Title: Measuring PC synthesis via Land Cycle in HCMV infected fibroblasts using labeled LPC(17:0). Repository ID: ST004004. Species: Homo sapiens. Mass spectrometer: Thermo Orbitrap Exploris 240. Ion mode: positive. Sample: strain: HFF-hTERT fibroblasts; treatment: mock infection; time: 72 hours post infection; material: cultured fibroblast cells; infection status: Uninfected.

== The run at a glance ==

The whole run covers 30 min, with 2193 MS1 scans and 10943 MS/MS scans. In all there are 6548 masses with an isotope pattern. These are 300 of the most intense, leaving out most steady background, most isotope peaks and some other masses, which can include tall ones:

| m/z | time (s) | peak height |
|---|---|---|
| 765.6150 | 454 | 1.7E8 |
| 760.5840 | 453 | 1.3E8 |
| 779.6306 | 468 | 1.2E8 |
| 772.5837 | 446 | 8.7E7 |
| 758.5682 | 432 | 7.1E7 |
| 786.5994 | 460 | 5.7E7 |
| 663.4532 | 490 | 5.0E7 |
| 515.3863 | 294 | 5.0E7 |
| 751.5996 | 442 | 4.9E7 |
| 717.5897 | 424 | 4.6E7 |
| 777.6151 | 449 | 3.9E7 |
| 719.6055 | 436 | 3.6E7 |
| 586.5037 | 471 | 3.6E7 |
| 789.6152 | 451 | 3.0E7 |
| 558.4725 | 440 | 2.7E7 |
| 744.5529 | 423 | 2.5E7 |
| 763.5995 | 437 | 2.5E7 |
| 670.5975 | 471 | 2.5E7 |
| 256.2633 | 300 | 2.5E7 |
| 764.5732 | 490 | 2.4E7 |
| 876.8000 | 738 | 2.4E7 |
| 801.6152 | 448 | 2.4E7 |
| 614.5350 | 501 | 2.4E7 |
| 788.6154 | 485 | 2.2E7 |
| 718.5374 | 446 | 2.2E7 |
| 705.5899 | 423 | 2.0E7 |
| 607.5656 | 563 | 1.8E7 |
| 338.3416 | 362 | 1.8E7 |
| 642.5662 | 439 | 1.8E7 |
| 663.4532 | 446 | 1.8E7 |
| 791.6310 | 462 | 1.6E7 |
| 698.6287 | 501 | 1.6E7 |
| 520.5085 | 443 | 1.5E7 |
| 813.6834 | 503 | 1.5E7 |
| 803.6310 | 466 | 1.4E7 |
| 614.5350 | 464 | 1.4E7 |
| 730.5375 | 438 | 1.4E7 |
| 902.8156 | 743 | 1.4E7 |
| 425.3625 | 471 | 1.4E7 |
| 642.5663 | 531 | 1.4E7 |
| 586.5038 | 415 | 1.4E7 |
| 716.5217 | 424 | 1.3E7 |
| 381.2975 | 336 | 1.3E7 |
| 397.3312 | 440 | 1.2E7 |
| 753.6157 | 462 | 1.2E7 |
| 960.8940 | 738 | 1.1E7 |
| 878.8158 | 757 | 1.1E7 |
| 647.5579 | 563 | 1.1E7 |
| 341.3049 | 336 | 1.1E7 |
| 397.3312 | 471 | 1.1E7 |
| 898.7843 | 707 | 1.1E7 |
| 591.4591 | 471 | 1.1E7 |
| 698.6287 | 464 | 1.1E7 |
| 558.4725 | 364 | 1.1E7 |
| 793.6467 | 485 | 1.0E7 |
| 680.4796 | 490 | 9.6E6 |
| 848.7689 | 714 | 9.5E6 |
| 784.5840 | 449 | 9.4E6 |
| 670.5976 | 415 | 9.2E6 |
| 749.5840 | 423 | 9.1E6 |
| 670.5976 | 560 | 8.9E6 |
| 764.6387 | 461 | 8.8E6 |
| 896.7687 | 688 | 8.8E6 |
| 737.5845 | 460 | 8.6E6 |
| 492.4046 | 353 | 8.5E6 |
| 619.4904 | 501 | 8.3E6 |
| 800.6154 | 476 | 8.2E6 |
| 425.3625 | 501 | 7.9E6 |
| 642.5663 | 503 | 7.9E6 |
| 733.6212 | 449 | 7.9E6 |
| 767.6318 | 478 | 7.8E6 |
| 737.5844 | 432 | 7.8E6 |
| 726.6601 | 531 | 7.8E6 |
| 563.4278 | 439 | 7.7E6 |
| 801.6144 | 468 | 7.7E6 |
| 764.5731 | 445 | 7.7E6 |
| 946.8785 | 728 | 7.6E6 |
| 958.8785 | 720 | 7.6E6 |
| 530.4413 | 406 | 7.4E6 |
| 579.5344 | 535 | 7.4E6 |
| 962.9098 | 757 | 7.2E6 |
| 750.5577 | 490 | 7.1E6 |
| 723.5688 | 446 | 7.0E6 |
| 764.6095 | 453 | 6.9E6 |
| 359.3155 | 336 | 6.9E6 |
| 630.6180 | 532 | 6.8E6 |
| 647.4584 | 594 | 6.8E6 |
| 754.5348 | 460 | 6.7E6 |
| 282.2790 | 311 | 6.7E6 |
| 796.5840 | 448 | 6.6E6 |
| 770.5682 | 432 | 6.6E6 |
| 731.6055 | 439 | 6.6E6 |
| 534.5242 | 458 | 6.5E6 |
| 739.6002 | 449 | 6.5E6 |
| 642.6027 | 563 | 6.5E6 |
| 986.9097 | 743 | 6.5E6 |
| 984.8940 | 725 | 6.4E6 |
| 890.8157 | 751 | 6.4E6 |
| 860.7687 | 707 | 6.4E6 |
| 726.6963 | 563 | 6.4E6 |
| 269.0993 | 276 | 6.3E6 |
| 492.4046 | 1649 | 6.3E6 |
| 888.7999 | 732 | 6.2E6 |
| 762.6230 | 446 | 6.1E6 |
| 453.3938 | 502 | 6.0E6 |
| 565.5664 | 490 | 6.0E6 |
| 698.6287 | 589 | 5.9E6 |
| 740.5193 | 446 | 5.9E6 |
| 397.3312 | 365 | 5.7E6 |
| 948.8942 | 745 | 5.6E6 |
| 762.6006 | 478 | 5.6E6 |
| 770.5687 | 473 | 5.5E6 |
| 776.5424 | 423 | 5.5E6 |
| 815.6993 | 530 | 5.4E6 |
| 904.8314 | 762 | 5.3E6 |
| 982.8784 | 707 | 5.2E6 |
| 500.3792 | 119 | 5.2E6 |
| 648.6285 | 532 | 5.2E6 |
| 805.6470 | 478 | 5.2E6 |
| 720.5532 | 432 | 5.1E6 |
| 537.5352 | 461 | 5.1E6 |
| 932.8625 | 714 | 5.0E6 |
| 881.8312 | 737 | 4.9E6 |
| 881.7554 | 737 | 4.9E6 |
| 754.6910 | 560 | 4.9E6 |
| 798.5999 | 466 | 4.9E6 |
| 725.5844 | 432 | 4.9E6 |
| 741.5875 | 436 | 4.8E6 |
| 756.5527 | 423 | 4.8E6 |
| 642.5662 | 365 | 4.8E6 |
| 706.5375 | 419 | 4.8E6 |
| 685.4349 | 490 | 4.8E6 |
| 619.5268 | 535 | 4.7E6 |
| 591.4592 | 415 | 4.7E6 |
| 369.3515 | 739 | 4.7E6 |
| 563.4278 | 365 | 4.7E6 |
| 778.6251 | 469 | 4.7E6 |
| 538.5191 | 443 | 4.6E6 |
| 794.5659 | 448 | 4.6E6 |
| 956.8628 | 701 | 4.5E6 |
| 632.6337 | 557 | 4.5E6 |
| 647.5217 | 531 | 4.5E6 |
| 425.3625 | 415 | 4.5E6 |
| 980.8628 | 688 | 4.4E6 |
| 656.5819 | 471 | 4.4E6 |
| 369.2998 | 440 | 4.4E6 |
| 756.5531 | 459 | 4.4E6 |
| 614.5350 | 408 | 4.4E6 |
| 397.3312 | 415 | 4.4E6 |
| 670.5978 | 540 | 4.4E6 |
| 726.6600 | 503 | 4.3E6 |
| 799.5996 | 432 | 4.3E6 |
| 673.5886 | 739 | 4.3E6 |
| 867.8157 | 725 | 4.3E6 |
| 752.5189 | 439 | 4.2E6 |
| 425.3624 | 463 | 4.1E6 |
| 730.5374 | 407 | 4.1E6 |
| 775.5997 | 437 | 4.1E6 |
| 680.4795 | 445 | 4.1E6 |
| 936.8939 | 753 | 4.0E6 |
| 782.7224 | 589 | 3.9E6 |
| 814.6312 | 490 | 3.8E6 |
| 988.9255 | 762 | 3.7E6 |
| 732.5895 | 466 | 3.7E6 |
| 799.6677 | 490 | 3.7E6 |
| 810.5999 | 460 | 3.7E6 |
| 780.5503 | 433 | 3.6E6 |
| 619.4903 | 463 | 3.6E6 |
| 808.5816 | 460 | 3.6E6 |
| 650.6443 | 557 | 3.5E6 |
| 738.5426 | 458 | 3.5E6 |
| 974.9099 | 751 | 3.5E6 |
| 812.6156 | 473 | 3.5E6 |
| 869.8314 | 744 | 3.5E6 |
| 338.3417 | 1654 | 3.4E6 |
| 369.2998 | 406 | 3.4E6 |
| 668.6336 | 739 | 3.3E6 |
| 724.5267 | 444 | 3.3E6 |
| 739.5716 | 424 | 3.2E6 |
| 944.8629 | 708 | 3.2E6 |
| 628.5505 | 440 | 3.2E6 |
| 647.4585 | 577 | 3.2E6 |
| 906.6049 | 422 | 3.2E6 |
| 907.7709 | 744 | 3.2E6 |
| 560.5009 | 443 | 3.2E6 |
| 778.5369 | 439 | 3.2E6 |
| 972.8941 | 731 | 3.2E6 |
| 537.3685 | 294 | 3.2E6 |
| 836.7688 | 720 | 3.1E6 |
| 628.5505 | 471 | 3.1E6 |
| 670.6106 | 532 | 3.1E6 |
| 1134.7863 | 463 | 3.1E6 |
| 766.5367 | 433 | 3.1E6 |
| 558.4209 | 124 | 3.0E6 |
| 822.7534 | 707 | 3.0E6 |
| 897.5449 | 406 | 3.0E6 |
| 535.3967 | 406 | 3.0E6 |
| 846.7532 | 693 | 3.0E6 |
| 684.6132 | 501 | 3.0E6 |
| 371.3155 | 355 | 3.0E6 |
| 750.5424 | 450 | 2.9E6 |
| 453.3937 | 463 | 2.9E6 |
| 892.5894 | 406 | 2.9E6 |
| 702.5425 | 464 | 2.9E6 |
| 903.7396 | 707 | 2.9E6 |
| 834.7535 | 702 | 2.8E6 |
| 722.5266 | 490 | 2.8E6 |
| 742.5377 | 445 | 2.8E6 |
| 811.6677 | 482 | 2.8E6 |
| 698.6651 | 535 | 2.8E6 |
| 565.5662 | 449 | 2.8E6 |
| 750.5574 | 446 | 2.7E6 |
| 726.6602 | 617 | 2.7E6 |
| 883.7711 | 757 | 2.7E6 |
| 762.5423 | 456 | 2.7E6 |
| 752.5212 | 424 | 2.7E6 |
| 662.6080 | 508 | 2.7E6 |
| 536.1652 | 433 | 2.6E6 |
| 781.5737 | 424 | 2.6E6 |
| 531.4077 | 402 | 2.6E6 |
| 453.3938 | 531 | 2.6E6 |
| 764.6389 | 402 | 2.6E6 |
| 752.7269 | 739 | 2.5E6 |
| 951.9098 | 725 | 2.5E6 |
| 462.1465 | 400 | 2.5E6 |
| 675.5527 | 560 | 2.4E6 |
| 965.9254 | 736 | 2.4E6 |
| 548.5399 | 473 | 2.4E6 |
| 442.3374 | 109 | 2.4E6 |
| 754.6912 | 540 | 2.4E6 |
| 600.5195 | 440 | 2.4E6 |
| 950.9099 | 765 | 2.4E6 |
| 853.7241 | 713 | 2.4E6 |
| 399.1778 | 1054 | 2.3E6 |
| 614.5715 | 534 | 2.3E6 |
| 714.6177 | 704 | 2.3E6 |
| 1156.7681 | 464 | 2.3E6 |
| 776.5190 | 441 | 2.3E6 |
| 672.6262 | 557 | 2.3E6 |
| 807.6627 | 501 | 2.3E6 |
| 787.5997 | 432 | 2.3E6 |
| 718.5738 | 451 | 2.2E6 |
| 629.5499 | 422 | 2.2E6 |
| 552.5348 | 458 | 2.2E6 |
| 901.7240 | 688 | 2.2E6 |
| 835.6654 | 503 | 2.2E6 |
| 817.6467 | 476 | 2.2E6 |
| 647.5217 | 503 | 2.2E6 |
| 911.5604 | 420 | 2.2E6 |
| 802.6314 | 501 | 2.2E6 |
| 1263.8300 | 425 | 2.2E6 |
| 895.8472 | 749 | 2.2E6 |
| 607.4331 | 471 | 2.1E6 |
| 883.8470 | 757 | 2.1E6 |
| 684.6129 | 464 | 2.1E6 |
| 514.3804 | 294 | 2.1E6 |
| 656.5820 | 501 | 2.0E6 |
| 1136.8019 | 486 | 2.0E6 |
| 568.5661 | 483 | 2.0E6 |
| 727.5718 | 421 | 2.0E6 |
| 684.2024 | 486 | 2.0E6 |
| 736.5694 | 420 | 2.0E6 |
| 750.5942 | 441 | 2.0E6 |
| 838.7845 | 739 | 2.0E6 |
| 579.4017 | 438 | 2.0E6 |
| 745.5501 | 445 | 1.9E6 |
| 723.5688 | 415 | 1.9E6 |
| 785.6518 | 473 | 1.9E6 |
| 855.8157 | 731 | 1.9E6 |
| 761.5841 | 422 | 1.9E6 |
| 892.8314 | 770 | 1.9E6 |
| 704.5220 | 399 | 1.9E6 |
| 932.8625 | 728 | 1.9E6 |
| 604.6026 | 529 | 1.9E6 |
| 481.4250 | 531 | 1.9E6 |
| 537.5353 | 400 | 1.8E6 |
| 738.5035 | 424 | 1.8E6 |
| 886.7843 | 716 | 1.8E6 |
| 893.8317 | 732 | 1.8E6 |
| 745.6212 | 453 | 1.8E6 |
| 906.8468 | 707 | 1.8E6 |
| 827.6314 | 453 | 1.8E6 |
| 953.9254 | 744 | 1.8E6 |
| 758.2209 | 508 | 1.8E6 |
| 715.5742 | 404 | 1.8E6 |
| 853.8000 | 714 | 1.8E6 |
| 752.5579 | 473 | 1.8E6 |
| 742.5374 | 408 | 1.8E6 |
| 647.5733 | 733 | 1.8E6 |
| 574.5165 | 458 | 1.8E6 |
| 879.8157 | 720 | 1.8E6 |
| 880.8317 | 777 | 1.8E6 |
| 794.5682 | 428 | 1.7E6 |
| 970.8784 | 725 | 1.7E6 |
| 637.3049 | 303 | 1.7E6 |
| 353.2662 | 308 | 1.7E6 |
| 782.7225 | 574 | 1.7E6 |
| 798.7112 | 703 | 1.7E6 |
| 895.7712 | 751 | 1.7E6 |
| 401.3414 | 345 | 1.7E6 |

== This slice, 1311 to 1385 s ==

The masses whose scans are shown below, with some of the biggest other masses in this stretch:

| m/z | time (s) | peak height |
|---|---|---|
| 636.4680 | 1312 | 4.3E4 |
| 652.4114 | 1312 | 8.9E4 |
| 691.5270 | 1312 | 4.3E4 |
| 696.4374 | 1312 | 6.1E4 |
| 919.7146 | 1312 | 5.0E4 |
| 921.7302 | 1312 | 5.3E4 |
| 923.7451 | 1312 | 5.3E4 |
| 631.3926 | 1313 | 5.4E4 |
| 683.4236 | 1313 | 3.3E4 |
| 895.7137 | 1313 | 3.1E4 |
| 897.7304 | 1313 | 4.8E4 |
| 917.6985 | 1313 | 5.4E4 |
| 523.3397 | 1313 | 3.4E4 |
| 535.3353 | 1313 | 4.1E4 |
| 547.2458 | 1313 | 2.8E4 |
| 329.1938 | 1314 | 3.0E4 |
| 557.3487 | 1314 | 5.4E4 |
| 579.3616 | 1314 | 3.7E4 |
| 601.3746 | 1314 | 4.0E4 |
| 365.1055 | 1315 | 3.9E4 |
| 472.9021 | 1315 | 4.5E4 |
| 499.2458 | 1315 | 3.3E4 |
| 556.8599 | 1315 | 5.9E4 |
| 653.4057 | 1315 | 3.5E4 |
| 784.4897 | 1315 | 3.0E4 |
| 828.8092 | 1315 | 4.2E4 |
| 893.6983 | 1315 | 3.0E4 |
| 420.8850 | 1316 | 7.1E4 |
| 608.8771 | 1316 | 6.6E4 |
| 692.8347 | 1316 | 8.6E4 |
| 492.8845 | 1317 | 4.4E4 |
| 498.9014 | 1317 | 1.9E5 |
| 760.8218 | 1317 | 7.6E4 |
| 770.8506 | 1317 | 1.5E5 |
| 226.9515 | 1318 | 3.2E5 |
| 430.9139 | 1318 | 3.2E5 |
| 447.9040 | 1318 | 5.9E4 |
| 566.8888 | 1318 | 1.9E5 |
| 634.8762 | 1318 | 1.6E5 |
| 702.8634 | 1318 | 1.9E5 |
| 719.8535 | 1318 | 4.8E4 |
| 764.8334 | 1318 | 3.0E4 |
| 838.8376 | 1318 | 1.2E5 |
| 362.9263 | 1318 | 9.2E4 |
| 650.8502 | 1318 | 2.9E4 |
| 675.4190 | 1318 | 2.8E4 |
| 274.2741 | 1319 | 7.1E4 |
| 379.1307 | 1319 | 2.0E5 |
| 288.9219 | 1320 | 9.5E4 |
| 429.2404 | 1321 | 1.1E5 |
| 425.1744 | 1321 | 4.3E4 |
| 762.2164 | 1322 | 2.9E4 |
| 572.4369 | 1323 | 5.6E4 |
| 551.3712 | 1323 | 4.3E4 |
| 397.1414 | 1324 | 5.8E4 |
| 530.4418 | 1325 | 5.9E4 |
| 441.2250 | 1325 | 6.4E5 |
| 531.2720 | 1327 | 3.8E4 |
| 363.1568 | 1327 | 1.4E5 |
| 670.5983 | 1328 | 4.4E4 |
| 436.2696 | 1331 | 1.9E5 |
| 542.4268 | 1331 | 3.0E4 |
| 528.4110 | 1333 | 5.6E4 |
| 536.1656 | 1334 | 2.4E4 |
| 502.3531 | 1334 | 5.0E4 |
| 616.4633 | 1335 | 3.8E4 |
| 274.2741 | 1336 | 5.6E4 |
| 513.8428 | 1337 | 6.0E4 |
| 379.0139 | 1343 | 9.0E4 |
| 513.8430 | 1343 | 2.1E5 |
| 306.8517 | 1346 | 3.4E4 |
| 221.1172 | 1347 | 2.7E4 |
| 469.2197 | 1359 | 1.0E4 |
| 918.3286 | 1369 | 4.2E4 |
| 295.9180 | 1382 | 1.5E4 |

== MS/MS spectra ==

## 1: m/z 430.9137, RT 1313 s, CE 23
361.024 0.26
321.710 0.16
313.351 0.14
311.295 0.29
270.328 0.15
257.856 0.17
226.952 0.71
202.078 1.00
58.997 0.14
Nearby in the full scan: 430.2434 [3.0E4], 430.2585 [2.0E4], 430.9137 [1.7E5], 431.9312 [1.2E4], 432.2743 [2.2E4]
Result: Reads as salt cluster ion. This scan alone may not settle the call.

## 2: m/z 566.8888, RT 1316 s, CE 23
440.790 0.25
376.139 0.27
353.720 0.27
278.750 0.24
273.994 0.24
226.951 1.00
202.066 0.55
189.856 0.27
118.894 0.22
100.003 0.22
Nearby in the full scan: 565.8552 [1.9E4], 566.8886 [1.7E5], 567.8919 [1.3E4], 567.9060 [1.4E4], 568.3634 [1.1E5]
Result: Reads as salt cluster ion.

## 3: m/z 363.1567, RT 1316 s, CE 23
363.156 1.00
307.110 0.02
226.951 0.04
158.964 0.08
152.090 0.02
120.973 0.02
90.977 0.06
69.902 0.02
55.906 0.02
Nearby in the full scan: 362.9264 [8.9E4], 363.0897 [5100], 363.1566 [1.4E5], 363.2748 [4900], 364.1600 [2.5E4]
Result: Tentative composition C21H24NaO4+. Another ion of the same compound would help confirm this.

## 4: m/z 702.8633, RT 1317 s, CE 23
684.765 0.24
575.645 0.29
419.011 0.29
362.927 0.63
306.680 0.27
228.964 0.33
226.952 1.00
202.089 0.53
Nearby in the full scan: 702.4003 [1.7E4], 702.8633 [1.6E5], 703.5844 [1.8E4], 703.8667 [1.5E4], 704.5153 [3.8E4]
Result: Reads as salt cluster ion. This scan alone may not settle the call.

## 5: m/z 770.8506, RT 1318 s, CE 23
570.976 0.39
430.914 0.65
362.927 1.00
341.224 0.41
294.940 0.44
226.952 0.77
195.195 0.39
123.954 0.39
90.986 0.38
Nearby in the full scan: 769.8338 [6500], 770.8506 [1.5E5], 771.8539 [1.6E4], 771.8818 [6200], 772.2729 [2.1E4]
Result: Reads as salt cluster ion. This scan alone may not settle the call.

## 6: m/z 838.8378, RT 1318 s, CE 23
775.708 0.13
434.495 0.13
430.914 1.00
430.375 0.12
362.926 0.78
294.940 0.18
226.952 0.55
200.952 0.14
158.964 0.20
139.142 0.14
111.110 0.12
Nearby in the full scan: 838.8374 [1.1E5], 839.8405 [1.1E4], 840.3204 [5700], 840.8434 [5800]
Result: Reads as salt cluster ion.

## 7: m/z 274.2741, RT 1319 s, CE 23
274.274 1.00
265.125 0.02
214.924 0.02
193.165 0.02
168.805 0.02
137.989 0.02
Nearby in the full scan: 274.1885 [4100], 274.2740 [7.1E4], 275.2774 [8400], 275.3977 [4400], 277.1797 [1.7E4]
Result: Tentative composition C16H36NO2+.

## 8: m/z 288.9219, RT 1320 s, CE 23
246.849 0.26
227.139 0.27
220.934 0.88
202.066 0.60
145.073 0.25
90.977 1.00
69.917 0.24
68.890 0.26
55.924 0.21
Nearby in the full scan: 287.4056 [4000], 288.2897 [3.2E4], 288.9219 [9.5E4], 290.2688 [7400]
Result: Reads as inorganic or metal-containing ion.

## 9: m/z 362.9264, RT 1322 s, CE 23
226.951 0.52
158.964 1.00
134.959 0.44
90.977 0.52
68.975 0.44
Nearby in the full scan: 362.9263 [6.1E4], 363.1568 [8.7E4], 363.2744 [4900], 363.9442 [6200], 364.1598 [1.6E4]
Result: Reads as salt cluster ion. The spectrum may be mixed.

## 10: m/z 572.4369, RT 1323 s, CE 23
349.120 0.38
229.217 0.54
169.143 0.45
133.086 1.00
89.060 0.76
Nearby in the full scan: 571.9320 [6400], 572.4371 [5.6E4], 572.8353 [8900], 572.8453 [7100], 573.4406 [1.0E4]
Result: [M+NH4]+ of C28H58O10; a weak lead is CCCCCCCCCCOCCOCCOCCOCCOCCOCCOCCOCCOCCO or something close to it. Likely class: Organooxygen compounds.
Peaks:
  229.217: C14H29O2+
  133.086: C6H13O3+
  89.060: C4H9O2+

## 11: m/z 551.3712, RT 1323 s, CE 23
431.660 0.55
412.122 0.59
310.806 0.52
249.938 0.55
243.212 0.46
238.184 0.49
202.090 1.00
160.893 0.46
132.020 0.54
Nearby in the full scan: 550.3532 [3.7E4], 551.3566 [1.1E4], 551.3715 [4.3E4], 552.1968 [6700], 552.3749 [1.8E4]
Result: Tentative composition C30H56KO6+. Another ion of the same compound would help confirm this. Much of the strong signal is not assigned to this ion.

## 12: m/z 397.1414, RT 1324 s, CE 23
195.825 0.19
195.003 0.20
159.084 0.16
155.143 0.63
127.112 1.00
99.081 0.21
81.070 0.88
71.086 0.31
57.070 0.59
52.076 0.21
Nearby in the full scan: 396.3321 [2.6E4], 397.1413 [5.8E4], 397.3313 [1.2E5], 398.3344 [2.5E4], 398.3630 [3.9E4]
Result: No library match. Ranked ion formulas (unconfirmed): C20H30O2PS2+, score 0.09. The spectrum may be mixed.

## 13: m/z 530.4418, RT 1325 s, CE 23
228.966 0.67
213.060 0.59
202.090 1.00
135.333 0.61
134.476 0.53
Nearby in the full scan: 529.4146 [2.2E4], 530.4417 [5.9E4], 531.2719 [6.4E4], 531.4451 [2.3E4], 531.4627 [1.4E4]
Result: Tentative composition C30H60NO6+. This scan alone may not settle the call. Much of the strong signal is not assigned to this ion.

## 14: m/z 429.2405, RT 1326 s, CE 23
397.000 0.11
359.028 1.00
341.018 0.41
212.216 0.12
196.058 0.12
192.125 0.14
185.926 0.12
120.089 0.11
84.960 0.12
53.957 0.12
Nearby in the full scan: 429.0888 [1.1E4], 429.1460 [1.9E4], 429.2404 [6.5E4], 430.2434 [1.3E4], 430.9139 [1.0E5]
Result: Reads as siloxane background ion. This scan alone may not settle the call.

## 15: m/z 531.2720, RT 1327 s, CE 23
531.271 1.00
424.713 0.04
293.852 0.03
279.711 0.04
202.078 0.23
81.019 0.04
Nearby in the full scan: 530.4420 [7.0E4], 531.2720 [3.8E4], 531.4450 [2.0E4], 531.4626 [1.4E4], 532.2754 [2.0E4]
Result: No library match. Ranked ion formulas (unconfirmed): C26H44O9P+, score 0.15.

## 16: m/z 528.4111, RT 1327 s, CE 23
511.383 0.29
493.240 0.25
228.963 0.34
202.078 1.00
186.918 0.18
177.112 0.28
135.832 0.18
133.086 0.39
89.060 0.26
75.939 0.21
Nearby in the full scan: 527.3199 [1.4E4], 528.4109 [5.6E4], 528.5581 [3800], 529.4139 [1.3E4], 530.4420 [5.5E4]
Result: Likely formula C26H54O9 ([M+NH4]+, ion C26H58NO9+).

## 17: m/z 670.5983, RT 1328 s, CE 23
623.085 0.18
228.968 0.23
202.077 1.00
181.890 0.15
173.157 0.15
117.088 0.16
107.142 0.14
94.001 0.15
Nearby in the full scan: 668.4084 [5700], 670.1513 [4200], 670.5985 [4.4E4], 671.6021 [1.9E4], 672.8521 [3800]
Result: Tentative composition C40H80NO6+. This scan alone may not settle the call. Much of the strong signal is not assigned to this ion.

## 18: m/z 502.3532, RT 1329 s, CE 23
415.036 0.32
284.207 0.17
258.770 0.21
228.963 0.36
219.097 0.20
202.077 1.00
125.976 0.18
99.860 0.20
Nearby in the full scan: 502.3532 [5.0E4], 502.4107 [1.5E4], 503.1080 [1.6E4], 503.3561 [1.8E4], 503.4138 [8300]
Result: Reads as siloxane background ion. This scan alone may not settle the call.

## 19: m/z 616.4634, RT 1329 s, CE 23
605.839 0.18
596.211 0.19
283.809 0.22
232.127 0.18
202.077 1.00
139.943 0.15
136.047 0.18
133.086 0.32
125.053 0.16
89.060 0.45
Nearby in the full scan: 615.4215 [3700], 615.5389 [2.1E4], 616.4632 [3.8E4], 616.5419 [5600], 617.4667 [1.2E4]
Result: Ion formula C30H66NO11+; adduct and structure open. This scan alone may not settle the call.

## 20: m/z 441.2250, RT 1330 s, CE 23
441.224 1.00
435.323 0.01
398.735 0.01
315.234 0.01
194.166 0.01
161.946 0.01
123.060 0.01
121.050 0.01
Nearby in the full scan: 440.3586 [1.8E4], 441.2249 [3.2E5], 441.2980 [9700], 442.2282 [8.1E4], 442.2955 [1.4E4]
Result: Tentative composition C24H34NaO6+. This scan alone may not settle the call.

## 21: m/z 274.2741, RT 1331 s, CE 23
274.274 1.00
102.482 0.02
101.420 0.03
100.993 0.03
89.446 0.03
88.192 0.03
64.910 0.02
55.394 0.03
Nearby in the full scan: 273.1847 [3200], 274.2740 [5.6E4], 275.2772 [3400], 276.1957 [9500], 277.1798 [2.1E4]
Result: Tentative composition C16H36NO2+. This scan alone may not settle the call.

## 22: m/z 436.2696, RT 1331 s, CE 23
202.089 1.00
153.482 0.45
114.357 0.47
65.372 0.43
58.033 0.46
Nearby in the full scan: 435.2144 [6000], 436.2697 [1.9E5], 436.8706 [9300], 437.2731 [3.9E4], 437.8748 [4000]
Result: Tentative composition C24H38NO6+. Another ion of the same compound would help confirm this. Much of the strong signal is not assigned to this ion.

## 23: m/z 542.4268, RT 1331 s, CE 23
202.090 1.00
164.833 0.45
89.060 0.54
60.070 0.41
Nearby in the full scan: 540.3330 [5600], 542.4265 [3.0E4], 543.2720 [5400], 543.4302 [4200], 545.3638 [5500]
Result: Ion formula C27H60NO9+; adduct and structure open. This scan alone may not settle the call. Much of the strong signal is not assigned to this ion.

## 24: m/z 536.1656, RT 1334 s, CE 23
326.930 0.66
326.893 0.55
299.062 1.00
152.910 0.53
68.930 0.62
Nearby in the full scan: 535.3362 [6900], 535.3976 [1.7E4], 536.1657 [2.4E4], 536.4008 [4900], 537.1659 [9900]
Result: Reads as siloxane background ion. This scan alone may not settle the call.

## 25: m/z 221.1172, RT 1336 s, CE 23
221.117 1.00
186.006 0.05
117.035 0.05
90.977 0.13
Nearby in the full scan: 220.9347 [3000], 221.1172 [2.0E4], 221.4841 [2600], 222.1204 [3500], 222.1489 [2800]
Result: Tentative composition C13H17O3+. May be an in-source fragment.

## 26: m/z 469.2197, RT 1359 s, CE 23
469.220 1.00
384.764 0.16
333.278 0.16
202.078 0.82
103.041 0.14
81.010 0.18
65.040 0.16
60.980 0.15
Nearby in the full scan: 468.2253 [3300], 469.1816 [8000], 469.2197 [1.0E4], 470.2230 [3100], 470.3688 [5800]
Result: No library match. Ranked ion formulas (unconfirmed): C20H38O10P+, score 0.08.

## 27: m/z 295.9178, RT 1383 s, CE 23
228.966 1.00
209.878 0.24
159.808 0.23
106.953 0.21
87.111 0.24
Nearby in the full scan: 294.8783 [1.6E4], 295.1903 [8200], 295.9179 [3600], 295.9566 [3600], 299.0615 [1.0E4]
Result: Reads as inorganic or metal-containing ion. The spectrum may be mixed.

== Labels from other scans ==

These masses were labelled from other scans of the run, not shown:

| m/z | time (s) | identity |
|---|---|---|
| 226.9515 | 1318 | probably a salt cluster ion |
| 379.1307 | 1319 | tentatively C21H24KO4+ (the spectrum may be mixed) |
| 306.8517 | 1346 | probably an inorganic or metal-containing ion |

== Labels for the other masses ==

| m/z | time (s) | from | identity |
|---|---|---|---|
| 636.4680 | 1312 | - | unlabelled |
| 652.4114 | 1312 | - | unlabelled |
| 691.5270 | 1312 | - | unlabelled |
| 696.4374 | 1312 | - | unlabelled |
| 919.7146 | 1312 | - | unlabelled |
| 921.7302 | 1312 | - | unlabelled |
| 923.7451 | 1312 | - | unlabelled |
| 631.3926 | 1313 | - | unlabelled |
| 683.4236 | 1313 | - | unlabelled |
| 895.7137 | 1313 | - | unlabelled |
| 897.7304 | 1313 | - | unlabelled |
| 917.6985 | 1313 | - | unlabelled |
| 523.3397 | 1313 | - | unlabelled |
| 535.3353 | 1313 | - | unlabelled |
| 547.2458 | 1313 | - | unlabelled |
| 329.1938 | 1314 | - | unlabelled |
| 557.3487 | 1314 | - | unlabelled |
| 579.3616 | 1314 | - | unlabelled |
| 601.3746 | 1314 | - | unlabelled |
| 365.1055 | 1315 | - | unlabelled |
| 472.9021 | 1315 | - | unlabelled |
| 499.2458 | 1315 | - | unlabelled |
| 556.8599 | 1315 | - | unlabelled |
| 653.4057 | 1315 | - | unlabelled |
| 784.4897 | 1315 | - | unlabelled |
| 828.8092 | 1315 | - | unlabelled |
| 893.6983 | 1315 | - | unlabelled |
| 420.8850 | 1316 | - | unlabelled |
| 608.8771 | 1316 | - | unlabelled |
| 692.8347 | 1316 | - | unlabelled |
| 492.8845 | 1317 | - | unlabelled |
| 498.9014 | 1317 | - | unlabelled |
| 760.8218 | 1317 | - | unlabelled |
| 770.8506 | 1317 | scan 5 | probably a salt cluster ion |
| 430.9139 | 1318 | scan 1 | probably a salt cluster ion |
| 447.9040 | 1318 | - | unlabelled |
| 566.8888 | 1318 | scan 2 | probably a salt cluster ion |
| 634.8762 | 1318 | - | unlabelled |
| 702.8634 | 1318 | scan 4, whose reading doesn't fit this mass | unlabelled |
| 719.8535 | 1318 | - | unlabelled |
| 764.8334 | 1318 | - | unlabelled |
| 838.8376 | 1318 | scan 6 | probably a salt cluster ion |
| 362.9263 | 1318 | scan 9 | probably a salt cluster ion |
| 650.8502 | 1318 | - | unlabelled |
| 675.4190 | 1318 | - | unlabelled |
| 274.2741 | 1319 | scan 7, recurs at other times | tentatively C16H36NO2+ (perhaps background, or a peak's tail) |
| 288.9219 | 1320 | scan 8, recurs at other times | probably an inorganic or metal-containing ion (perhaps background, or a peak's tail) |
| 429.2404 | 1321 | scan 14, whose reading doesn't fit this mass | unlabelled |
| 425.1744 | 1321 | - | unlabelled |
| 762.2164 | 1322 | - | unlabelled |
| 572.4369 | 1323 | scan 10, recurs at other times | tentatively CCCCCCCCCCOCCOCCOCCOCCOCCOCCOCCOCCOCCO or an isomer, C28H58O10 [M+NH4]+, usually a lab contaminant (perhaps background, or a peak's tail) |
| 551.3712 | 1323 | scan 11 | tentatively C30H56KO6+ (the spectrum may be mixed) |
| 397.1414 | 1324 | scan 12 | unlabelled |
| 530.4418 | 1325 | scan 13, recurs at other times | tentatively C30H60NO6+ (the spectrum may be mixed) (perhaps background, or a peak's tail) |
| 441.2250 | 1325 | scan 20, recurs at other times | tentatively C24H34NaO6+ (perhaps background, or a peak's tail) |
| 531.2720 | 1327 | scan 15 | unlabelled |
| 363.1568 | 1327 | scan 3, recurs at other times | tentatively C21H24NaO4+ (perhaps background, or a peak's tail) |
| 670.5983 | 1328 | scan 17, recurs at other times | tentatively C40H80NO6+ (the spectrum may be mixed) (perhaps background, or a peak's tail) |
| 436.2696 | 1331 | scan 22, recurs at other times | tentatively C24H38NO6+ (the spectrum may be mixed) (perhaps background, or a peak's tail) |
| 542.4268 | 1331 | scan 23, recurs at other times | probably C27H60NO9+ (the spectrum may be mixed) (perhaps background, or a peak's tail) |
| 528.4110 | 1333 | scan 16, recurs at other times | probably C26H54O9 [M+NH4]+ (perhaps background, or a peak's tail) |
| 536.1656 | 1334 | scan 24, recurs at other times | probably a siloxane background ion (perhaps background, or a peak's tail) |
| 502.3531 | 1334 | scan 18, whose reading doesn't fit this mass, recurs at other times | unlabelled (perhaps background, or a peak's tail) |
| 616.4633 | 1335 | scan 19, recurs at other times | probably C30H66NO11+ (perhaps background, or a peak's tail) |
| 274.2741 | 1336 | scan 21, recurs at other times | tentatively C16H36NO2+ (perhaps background, or a peak's tail) |
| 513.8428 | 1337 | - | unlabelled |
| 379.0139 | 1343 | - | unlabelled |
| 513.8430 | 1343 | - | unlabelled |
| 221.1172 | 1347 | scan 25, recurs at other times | tentatively C13H17O3+ (perhaps background, or a peak's tail) |
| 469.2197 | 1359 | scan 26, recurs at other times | unlabelled (perhaps background, or a peak's tail) |
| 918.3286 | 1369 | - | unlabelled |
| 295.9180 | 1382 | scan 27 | probably an inorganic or metal-containing ion |